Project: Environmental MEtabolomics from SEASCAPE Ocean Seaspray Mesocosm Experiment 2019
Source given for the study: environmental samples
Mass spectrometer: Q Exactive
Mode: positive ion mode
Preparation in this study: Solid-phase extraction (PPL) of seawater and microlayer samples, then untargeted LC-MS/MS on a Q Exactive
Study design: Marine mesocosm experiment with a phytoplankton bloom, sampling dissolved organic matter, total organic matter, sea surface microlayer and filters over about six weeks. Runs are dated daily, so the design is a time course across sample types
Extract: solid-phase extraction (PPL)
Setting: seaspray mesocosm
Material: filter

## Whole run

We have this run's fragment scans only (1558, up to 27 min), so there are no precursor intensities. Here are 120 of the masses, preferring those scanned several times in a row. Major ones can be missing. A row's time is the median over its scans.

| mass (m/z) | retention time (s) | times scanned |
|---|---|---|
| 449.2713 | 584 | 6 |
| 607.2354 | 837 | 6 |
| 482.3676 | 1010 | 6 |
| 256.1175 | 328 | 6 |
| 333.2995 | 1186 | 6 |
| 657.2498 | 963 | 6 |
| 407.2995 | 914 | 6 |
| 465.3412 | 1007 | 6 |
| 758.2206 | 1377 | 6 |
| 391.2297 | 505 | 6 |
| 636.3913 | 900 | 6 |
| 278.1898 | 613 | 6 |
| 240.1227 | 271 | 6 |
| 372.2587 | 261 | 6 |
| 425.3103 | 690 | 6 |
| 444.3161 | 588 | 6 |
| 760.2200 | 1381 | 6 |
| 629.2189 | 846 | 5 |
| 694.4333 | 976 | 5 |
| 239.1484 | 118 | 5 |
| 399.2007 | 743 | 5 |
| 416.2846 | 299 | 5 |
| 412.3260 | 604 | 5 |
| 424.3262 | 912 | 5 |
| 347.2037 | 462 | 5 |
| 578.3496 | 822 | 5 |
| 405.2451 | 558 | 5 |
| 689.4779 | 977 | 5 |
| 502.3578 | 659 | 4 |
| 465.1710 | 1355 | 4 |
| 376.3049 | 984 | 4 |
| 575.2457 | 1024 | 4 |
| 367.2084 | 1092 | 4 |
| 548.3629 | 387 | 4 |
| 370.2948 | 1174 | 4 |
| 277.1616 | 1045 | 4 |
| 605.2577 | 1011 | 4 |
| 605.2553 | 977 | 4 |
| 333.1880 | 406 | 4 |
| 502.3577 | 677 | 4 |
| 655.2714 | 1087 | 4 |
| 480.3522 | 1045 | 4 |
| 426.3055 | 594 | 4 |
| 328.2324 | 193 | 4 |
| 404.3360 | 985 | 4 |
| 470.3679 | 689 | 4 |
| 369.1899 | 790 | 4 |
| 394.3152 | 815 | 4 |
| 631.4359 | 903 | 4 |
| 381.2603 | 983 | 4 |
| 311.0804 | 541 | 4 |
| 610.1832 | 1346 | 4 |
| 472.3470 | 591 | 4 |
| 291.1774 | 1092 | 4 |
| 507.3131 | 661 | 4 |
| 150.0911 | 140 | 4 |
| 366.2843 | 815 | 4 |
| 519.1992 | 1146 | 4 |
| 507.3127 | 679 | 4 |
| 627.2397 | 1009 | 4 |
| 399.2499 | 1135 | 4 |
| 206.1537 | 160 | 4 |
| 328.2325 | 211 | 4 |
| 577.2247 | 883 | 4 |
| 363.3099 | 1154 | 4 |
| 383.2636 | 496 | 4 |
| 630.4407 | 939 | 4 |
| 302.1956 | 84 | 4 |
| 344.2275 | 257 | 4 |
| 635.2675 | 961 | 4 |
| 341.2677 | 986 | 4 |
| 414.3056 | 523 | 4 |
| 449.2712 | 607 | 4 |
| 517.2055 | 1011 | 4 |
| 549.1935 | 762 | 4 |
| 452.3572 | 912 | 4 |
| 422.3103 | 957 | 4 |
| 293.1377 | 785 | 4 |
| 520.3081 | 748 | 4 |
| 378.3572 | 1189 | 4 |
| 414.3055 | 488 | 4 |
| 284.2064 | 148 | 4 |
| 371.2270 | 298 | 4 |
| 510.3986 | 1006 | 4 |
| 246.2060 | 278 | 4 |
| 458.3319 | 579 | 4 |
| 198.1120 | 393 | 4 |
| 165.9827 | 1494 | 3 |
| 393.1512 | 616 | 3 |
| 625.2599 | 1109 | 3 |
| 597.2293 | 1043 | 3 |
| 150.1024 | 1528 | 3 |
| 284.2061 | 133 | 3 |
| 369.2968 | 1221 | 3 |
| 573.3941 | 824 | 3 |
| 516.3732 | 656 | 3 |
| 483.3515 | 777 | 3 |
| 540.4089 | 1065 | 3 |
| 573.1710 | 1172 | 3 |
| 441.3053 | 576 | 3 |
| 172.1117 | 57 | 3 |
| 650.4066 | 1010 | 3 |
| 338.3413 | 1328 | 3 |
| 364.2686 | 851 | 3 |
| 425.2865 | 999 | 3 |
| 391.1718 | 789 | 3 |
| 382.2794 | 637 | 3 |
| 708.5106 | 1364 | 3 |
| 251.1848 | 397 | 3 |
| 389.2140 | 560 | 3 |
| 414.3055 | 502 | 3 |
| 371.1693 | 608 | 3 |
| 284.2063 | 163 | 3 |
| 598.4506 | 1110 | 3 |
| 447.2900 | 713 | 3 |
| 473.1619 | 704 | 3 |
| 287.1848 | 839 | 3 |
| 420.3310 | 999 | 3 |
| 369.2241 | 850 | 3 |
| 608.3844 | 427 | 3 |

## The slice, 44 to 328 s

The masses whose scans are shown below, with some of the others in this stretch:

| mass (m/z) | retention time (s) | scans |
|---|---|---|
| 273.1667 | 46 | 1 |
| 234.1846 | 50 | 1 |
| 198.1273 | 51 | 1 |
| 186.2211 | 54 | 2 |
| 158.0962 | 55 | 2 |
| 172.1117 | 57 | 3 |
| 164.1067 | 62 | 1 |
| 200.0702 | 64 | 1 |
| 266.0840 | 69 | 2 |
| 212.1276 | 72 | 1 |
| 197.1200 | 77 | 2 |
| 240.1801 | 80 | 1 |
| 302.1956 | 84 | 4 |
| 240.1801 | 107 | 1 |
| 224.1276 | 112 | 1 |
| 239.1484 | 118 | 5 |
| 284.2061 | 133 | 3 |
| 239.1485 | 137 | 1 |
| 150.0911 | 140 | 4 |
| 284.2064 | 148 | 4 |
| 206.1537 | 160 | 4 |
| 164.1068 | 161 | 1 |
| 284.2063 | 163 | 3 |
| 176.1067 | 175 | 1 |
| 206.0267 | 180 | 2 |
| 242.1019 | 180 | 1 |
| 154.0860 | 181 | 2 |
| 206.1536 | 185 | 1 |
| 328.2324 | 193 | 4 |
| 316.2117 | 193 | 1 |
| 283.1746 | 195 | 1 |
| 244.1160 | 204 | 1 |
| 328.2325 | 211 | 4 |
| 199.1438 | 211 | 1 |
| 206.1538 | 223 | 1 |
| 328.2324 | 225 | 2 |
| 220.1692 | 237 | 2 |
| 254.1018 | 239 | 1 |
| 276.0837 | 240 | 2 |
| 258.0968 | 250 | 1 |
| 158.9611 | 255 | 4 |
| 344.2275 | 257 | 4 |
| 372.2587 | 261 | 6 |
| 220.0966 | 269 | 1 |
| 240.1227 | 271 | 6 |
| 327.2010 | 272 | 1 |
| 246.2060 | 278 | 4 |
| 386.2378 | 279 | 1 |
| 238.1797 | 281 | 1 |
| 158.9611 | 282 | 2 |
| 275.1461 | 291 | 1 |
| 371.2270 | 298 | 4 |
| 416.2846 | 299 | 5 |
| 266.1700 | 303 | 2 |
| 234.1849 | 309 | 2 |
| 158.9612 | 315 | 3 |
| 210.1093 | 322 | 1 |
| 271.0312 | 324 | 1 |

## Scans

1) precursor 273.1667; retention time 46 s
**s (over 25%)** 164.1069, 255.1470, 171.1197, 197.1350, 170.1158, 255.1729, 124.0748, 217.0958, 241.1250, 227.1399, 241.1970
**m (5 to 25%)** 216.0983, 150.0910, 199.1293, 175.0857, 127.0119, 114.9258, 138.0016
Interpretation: Reads as inorganic or metal-containing ion. A better scan would help confirm this.

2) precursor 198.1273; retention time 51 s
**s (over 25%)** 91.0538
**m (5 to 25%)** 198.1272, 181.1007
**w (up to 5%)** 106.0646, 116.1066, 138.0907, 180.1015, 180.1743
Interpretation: Composition C14H16N+; not identified further. Class: Benzene and substituted derivatives.
Assigned peaks:
  91.0538 C7H7+ (loss of C7H9N)
  181.1007 C14H13+ (loss of NH3)
  198.1272 C14H16N+ precursor

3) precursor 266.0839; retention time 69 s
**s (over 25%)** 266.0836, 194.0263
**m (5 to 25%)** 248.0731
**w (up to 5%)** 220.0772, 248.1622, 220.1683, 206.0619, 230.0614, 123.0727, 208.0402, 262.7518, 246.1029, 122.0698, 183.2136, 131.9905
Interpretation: Neutral losses: H2O to 248.0731. Formula candidates: C13H16NO3S+ 0.45.

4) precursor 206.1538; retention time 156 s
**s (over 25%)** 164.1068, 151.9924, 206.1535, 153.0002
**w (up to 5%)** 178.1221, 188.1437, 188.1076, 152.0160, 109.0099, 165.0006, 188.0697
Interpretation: Composition C13H20NO+; not identified further.

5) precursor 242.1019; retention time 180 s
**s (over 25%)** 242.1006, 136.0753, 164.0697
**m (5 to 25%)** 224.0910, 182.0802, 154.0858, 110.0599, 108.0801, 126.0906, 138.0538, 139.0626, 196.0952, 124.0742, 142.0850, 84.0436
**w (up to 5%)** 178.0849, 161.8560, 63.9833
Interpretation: C11H16NO5+; most likely C11H15NO5 as [M+H]+. No structure assigned.
Assigned peaks:
  84.0436 C4H6NO+ (loss of C7H10O4)
  108.0801 C7H10N+ (loss of C4H6O5)
  110.0599 C6H8NO+ (loss of C5H8O4)
  126.0906 C7H12NO+ (loss of C4H4O4)
  136.0753 C8H10NO+ (loss of C3H6O4)
  138.0538 C7H8NO2+ (loss of C4H8O3)
  139.0626 C7H9NO2+•
  142.0850 C7H12NO2+ (loss of C4H4O3)
  154.0858 C8H12NO2+ (loss of C3H4O3)
  164.0697 C9H10NO2+ (loss of C2H6O3)
  178.0849 C10H12NO2+ (loss of CH2O2 + H2O)
  182.0802 C9H12NO3+ (loss of C2H4O2)
  224.0910 C11H14NO4+ (loss of H2O)
  242.1006 C11H16NO5+ precursor

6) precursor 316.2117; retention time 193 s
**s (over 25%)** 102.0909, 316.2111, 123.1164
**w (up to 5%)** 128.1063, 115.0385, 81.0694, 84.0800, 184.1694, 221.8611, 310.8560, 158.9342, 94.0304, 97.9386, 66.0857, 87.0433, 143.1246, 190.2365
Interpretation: C16H30NO5+; most likely C16H29NO5 as [M+H]+. No structure assigned. Class: Fatty Acyls.
Candidates for C16H29NO5 [M+H]+, with the chance of each:
  COC(=O)CCC(=O)OCCN1C(C)(C)CC(O)CC1(C)C: 0.11
  CC1(C)CC(OC(=O)CCCC(=O)O)CC(C)(C)N1CCO (in silico): 0.03
  COC(=O)CCC(=O)OC1CC(C)(C)N(CCO)C(C)(C)C1 (in silico): 0.03
  something else: 0.83
Assigned peaks:
  102.0909 C5H12NO+
  115.0385 C5H7O3+
  123.1164 C9H15+ (loss of C7H15NO5)
  128.1063 C7H14NO+ (loss of C9H16O4)
  316.2111 C16H30NO5+ precursor

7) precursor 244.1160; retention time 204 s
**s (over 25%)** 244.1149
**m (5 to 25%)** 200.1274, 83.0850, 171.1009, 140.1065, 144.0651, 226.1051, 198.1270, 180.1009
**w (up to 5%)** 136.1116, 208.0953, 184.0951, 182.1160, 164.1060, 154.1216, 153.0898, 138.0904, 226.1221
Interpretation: Neutral losses: H2O to 226.1051, 2 H2O to 208.0953, C2H4O2 to 184.0951, CH2O2 + H2O to 180.1009. Fragments with one fitting formula: 171.1009 C9H15O3+, 144.0651 C6H10NO3+, 140.1065 C8H14NO+, 136.1116 C9H14N+, 83.0850 C6H11+.

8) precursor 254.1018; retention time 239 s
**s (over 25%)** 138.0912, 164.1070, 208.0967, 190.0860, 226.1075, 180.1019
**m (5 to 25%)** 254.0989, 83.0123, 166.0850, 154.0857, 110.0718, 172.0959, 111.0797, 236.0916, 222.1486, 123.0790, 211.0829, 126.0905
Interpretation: Composition C12H16NO5+; not identified further.
Assigned peaks:
  83.0123 C4H3O2+ (loss of C8H13NO3)
  111.0797 C7H11O+ (loss of C5H5NO4)
  126.0905 C7H12NO+ (loss of C5H4O4)
  138.0912 C8H12NO+ (loss of C4H4O4)
  154.0857 C8H12NO2+ (loss of C4H4O3)
  164.1070 C10H14NO+ (loss of C2H2O4)
  166.0850 C9H12NO2+ (loss of C3H4O3)
  172.0959 C8H14NO3+ (loss of C4H2O2)
  180.1019 C10H14NO2+ (loss of C2H2O3)
  190.0860 C11H12NO2+ (loss of CH2O2 + H2O)
  208.0967 C11H14NO3+ (loss of CH2O2)
  226.1075 C11H16NO4+ (loss of CO)
  236.0916 C12H14NO4+ (loss of H2O)
  254.0989 C12H16NO5+ precursor

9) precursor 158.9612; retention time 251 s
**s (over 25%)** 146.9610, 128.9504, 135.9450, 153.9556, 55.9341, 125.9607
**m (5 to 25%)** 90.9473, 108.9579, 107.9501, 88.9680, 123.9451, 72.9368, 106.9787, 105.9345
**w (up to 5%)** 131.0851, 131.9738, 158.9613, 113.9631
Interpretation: Reads as inorganic or metal-containing ion.

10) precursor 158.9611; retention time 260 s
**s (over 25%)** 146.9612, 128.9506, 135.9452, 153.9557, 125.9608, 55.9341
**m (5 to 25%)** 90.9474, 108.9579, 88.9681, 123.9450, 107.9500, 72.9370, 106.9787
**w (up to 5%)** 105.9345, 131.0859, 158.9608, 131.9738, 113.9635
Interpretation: Reads as inorganic or metal-containing ion.

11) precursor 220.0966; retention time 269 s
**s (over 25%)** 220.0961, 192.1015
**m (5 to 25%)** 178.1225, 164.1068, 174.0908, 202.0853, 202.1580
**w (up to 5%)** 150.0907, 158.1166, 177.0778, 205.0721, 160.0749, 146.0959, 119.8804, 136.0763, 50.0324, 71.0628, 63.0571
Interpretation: Composition C12H14NO3+; not identified further.
Assigned peaks:
  146.0959 C10H12N+ (loss of C2H2O3)
  150.0907 C9H12NO+ (loss of C3H2O2)
  160.0749 C10H10NO+ (loss of C2H4O2)
  164.1068 C10H14NO+ (loss of C2O2)
  174.0908 C11H12NO+ (loss of CH2O2)
  192.1015 C11H14NO2+ (loss of CO)
  202.0853 C12H12NO2+ (loss of H2O)
  220.0961 C12H14NO3+ precursor

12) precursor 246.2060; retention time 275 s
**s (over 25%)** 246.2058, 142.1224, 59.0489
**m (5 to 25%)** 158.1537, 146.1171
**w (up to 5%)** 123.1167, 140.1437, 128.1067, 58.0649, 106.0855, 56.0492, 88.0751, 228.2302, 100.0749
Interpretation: Tentatively CC(C)(O)CON1C(C)(C)CC(O)CC1(C)C (C13H27NO3, [M+H]+).
Candidates for C13H27NO3 [M+H]+, with the chance of each:
  CC(C)(O)CON1C(C)(C)CC(O)CC1(C)C: 0.50
  something else: 0.50
Assigned peaks:
  59.0489 C3H7O+ (loss of C10H21NO2)
  142.1224 C8H16NO+ (loss of C5H12O2)
  146.1171 C7H16NO2+ (loss of C6H12O)
  158.1537 C9H20NO+ (loss of C4H8O2)
  246.2058 C13H28NO3+ precursor

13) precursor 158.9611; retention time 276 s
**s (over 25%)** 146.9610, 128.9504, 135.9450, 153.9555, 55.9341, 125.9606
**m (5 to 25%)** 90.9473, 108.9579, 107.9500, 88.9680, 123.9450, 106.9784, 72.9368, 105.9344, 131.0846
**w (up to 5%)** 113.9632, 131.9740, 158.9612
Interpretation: Reads as inorganic or metal-containing ion.

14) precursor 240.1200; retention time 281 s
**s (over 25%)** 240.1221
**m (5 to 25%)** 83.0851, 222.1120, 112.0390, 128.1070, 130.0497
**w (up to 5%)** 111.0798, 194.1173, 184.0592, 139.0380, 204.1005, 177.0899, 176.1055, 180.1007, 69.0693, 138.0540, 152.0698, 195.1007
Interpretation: C12H18NO4+; most likely C12H17NO4 as [M+H]+. No structure assigned.
Assigned peaks:
  69.0693 C5H9+ (loss of C7H9NO4)
  83.0851 C6H11+ (loss of C6H7NO4)
  111.0798 C7H11O+ (loss of C5H7NO3)
  112.0390 C5H6NO2+ (loss of C7H12O2)
  128.1070 C7H14NO+ (loss of C5H4O3)
  130.0497 C5H8NO3+ (loss of C7H10O)
  138.0540 C7H8NO2+ (loss of C5H10O2)
  139.0380 C7H7O3+ (loss of C5H11NO)
  152.0698 C8H10NO2+ (loss of C4H8O2)
  176.1055 C11H14NO+ (loss of CH2O2 + H2O)
  177.0899 C11H13O2+ (loss of CH5NO2)
  180.1007 C10H14NO2+ (loss of C2H4O2)
  184.0592 C8H10NO4+ (loss of C4H8)
  194.1173 C11H16NO2+ (loss of CH2O2)
  195.1007 C11H15O3+ (loss of CH3NO)
  204.1005 C12H14NO2+ (loss of 2 H2O)
  222.1120 C12H16NO3+ (loss of H2O)
  240.1221 C12H18NO4+ precursor

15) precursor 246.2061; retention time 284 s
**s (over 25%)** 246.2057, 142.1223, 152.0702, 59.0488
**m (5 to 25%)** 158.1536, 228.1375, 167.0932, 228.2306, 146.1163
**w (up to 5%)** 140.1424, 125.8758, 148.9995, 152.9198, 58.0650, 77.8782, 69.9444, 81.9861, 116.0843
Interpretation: Fragments with one fitting formula: 158.1536 C9H20NO+, 142.1223 C8H16NO+, 59.0488 C3H7O+.

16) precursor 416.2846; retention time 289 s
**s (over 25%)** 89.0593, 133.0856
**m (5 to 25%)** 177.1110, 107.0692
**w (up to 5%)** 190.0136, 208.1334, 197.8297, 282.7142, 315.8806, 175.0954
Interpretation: C18H42NO9+; most likely C18H38O9 as [M+NH4]+. No structure assigned.
Candidates for C18H38O9 [M+NH4]+, with the chance of each:
  3,6,9,12,15,18,21,24-octaoxahexacosan-1-ol, CCOCCOCCOCCOCCOCCOCCOCCOCCO: 0.41
  something else: 0.59
Assigned peaks:
  89.0593 C4H9O2+
  107.0692 C4H11O3+
  133.0856 C6H13O3+
  177.1110 C8H17O4+

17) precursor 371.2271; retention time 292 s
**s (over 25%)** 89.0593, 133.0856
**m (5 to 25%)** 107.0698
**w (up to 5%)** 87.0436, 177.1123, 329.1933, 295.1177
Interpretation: [M+H]+ of C16H34O9, probably Octaethylene glycol, OCCOCCOCCOCCOCCOCCOCCOCCO. Class: Organooxygen compounds.
Candidates for C16H34O9 [M+H]+, with the chance of each:
  Octaethylene glycol, OCCOCCOCCOCCOCCOCCOCCOCCO: 0.78
  something else: 0.22
Assigned peaks:
  87.0436 C4H7O2+
  89.0593 C4H9O2+ from *CCOCCO
  107.0698 C4H11O3+ from *OCCOCCO
  133.0856 C6H13O3+ from *CCOCCOCCO

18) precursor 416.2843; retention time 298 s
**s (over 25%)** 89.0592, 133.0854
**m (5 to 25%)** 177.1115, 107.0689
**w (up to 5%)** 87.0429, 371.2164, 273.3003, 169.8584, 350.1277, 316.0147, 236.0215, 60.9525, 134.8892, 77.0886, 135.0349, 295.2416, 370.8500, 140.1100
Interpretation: C18H42NO9+; most likely C18H38O9 as [M+NH4]+. No structure assigned. A better scan would help confirm this.
Assigned peaks:
  87.0429 C4H7O2+
  89.0592 C4H9O2+
  133.0854 C6H13O3+
  177.1115 C8H17O4+

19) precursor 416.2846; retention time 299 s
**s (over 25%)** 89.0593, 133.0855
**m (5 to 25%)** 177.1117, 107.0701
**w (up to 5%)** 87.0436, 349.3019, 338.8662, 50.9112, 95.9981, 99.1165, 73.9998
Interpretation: C18H42NO9+; most likely C18H38O9 as [M+NH4]+. No structure assigned. Class: Organooxygen compounds.
Candidates for C18H38O9 [M+NH4]+, with the chance of each:
  3,6,9,12,15,18,21,24-octaoxahexacosan-1-ol, CCOCCOCCOCCOCCOCCOCCOCCOCCO: 0.41
  something else: 0.59
Assigned peaks:
  87.0436 C4H7O2+
  89.0593 C4H9O2+
  107.0701 C4H11O3+
  133.0855 C6H13O3+
  177.1117 C8H17O4+

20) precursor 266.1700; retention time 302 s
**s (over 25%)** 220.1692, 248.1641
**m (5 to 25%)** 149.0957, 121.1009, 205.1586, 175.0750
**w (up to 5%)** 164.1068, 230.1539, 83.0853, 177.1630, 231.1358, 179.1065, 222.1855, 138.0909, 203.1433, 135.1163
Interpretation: Fragments with one fitting formula: 121.1009 C9H13+.

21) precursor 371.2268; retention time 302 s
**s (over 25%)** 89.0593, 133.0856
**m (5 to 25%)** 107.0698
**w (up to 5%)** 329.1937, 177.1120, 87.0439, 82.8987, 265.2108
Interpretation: [M+H]+ of C16H34O9, probably Octaethylene glycol, OCCOCCOCCOCCOCCOCCOCCOCCO.
Candidates for C16H34O9 [M+H]+, with the chance of each:
  Octaethylene glycol, OCCOCCOCCOCCOCCOCCOCCOCCO: 0.78
  something else: 0.22
Assigned peaks:
  89.0593 C4H9O2+ from *CCOCCO
  107.0698 C4H11O3+ from *OCCOCCO
  133.0856 C6H13O3+ from *CCOCCOCCO

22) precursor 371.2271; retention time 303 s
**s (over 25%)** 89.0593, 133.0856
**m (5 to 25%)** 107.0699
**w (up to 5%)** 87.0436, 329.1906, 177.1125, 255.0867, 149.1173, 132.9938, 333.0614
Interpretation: [M+H]+ of C16H34O9, probably Octaethylene glycol, OCCOCCOCCOCCOCCOCCOCCOCCO. Class: Organooxygen compounds.
Candidates for C16H34O9 [M+H]+, with the chance of each:
  Octaethylene glycol, OCCOCCOCCOCCOCCOCCOCCOCCO: 0.77
  something else: 0.23
Assigned peaks:
  89.0593 C4H9O2+ from *CCOCCO
  107.0699 C4H11O3+ from *OCCOCCO
  133.0856 C6H13O3+ from *CCOCCOCCO

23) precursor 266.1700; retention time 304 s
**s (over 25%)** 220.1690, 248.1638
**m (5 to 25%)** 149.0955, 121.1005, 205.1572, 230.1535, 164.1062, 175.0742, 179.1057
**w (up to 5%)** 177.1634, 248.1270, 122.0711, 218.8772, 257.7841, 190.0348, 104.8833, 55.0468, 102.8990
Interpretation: Not annotated.

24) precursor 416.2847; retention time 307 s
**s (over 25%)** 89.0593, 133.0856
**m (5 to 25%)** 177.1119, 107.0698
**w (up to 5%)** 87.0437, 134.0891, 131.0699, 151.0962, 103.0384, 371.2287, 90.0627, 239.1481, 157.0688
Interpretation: C18H42NO9+; most likely C18H38O9 as [M+NH4]+. No structure assigned. Class: Organooxygen compounds.
Candidates for C18H38O9 [M+NH4]+, with the chance of each:
  3,6,9,12,15,18,21,24-octaoxahexacosan-1-ol, CCOCCOCCOCCOCCOCCOCCOCCOCCO: 0.41
  something else: 0.59
Assigned peaks:
  87.0437 C4H7O2+
  89.0593 C4H9O2+
  107.0698 C4H11O3+
  133.0856 C6H13O3+
  177.1119 C8H17O4+

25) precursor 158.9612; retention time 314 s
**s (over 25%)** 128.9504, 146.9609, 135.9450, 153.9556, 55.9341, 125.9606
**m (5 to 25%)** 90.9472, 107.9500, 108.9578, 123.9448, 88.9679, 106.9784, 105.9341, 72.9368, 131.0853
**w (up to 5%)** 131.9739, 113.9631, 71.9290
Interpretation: Reads as inorganic or metal-containing ion.

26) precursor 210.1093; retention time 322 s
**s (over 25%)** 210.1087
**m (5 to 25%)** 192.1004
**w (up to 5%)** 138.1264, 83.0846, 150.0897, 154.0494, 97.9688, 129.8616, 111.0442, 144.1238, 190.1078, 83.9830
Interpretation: Tentative composition C9H17NNaO3+. Another ion of the same compound would help confirm this.

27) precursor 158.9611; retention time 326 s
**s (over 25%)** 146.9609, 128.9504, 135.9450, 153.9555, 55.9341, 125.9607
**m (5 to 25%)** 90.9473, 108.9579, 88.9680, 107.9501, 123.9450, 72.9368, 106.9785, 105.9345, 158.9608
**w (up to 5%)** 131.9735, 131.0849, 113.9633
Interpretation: Reads as inorganic or metal-containing ion.

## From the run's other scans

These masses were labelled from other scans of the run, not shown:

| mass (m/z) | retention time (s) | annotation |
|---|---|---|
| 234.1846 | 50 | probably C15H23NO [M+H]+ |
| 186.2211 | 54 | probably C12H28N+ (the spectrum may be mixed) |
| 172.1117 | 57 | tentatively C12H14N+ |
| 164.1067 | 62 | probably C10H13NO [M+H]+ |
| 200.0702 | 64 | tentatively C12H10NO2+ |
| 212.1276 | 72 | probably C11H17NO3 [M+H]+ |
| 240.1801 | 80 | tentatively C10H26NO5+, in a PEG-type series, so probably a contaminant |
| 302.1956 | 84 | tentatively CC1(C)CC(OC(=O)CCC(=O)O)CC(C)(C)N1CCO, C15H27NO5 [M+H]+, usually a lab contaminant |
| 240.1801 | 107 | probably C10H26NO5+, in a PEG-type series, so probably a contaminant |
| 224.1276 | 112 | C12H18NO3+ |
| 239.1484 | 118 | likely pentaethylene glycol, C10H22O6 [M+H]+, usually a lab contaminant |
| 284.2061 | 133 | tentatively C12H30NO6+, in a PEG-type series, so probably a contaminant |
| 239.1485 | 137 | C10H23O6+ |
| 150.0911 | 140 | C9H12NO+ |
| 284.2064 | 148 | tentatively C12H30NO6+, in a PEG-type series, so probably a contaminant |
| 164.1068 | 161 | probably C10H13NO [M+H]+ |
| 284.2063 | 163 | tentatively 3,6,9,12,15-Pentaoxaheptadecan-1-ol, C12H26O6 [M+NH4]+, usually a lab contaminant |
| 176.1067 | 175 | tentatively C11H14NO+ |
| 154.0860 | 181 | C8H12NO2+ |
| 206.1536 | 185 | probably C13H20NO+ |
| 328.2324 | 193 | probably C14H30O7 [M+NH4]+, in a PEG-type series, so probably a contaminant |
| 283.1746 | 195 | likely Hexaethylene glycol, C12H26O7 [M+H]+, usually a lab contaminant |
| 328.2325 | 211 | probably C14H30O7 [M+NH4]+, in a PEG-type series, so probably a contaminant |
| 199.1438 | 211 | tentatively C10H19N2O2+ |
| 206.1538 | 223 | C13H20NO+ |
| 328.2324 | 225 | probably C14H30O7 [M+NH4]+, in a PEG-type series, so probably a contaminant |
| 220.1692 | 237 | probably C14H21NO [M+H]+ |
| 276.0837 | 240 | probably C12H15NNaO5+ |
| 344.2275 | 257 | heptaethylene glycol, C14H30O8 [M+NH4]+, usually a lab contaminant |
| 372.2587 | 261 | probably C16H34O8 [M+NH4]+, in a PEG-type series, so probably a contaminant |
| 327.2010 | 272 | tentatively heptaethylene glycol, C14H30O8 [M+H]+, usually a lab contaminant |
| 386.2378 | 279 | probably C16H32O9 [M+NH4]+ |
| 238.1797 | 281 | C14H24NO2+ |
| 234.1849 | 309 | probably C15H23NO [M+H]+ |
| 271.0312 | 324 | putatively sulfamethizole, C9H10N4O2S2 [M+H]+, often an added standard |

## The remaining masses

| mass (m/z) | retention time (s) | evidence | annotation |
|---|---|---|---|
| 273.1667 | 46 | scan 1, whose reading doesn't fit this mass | no label |
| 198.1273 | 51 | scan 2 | C14H16N+ |
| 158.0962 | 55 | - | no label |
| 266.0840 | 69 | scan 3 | no label |
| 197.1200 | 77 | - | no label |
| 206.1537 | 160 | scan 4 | probably C13H20NO+ |
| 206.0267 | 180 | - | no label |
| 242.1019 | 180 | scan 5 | probably C11H15NO5 [M+H]+ |
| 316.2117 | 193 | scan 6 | probably C16H29NO5 [M+H]+ |
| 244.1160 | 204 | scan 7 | no label |
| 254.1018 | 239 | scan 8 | C12H16NO5+ |
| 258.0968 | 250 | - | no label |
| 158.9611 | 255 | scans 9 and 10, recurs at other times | probably an inorganic or metal-containing ion (perhaps background, or a peak's tail) |
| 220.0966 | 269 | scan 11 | C12H14NO3+ |
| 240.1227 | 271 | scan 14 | probably C12H17NO4 [M+H]+ |
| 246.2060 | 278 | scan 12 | tentatively CC(C)(O)CON1C(C)(C)CC(O)CC1(C)C, C13H27NO3 [M+H]+, usually a lab contaminant |
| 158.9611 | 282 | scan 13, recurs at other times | probably an inorganic or metal-containing ion (perhaps background, or a peak's tail) |
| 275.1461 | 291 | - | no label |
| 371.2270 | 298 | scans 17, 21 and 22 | likely Octaethylene glycol, C16H34O9 [M+H]+, usually a lab contaminant |
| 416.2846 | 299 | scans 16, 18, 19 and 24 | probably C18H38O9 [M+NH4]+, in a PEG-type series, so probably a contaminant |
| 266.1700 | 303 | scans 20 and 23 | no label |
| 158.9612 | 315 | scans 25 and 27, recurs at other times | probably an inorganic or metal-containing ion (perhaps background, or a peak's tail) |
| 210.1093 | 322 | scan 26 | tentatively C9H17NNaO3+ |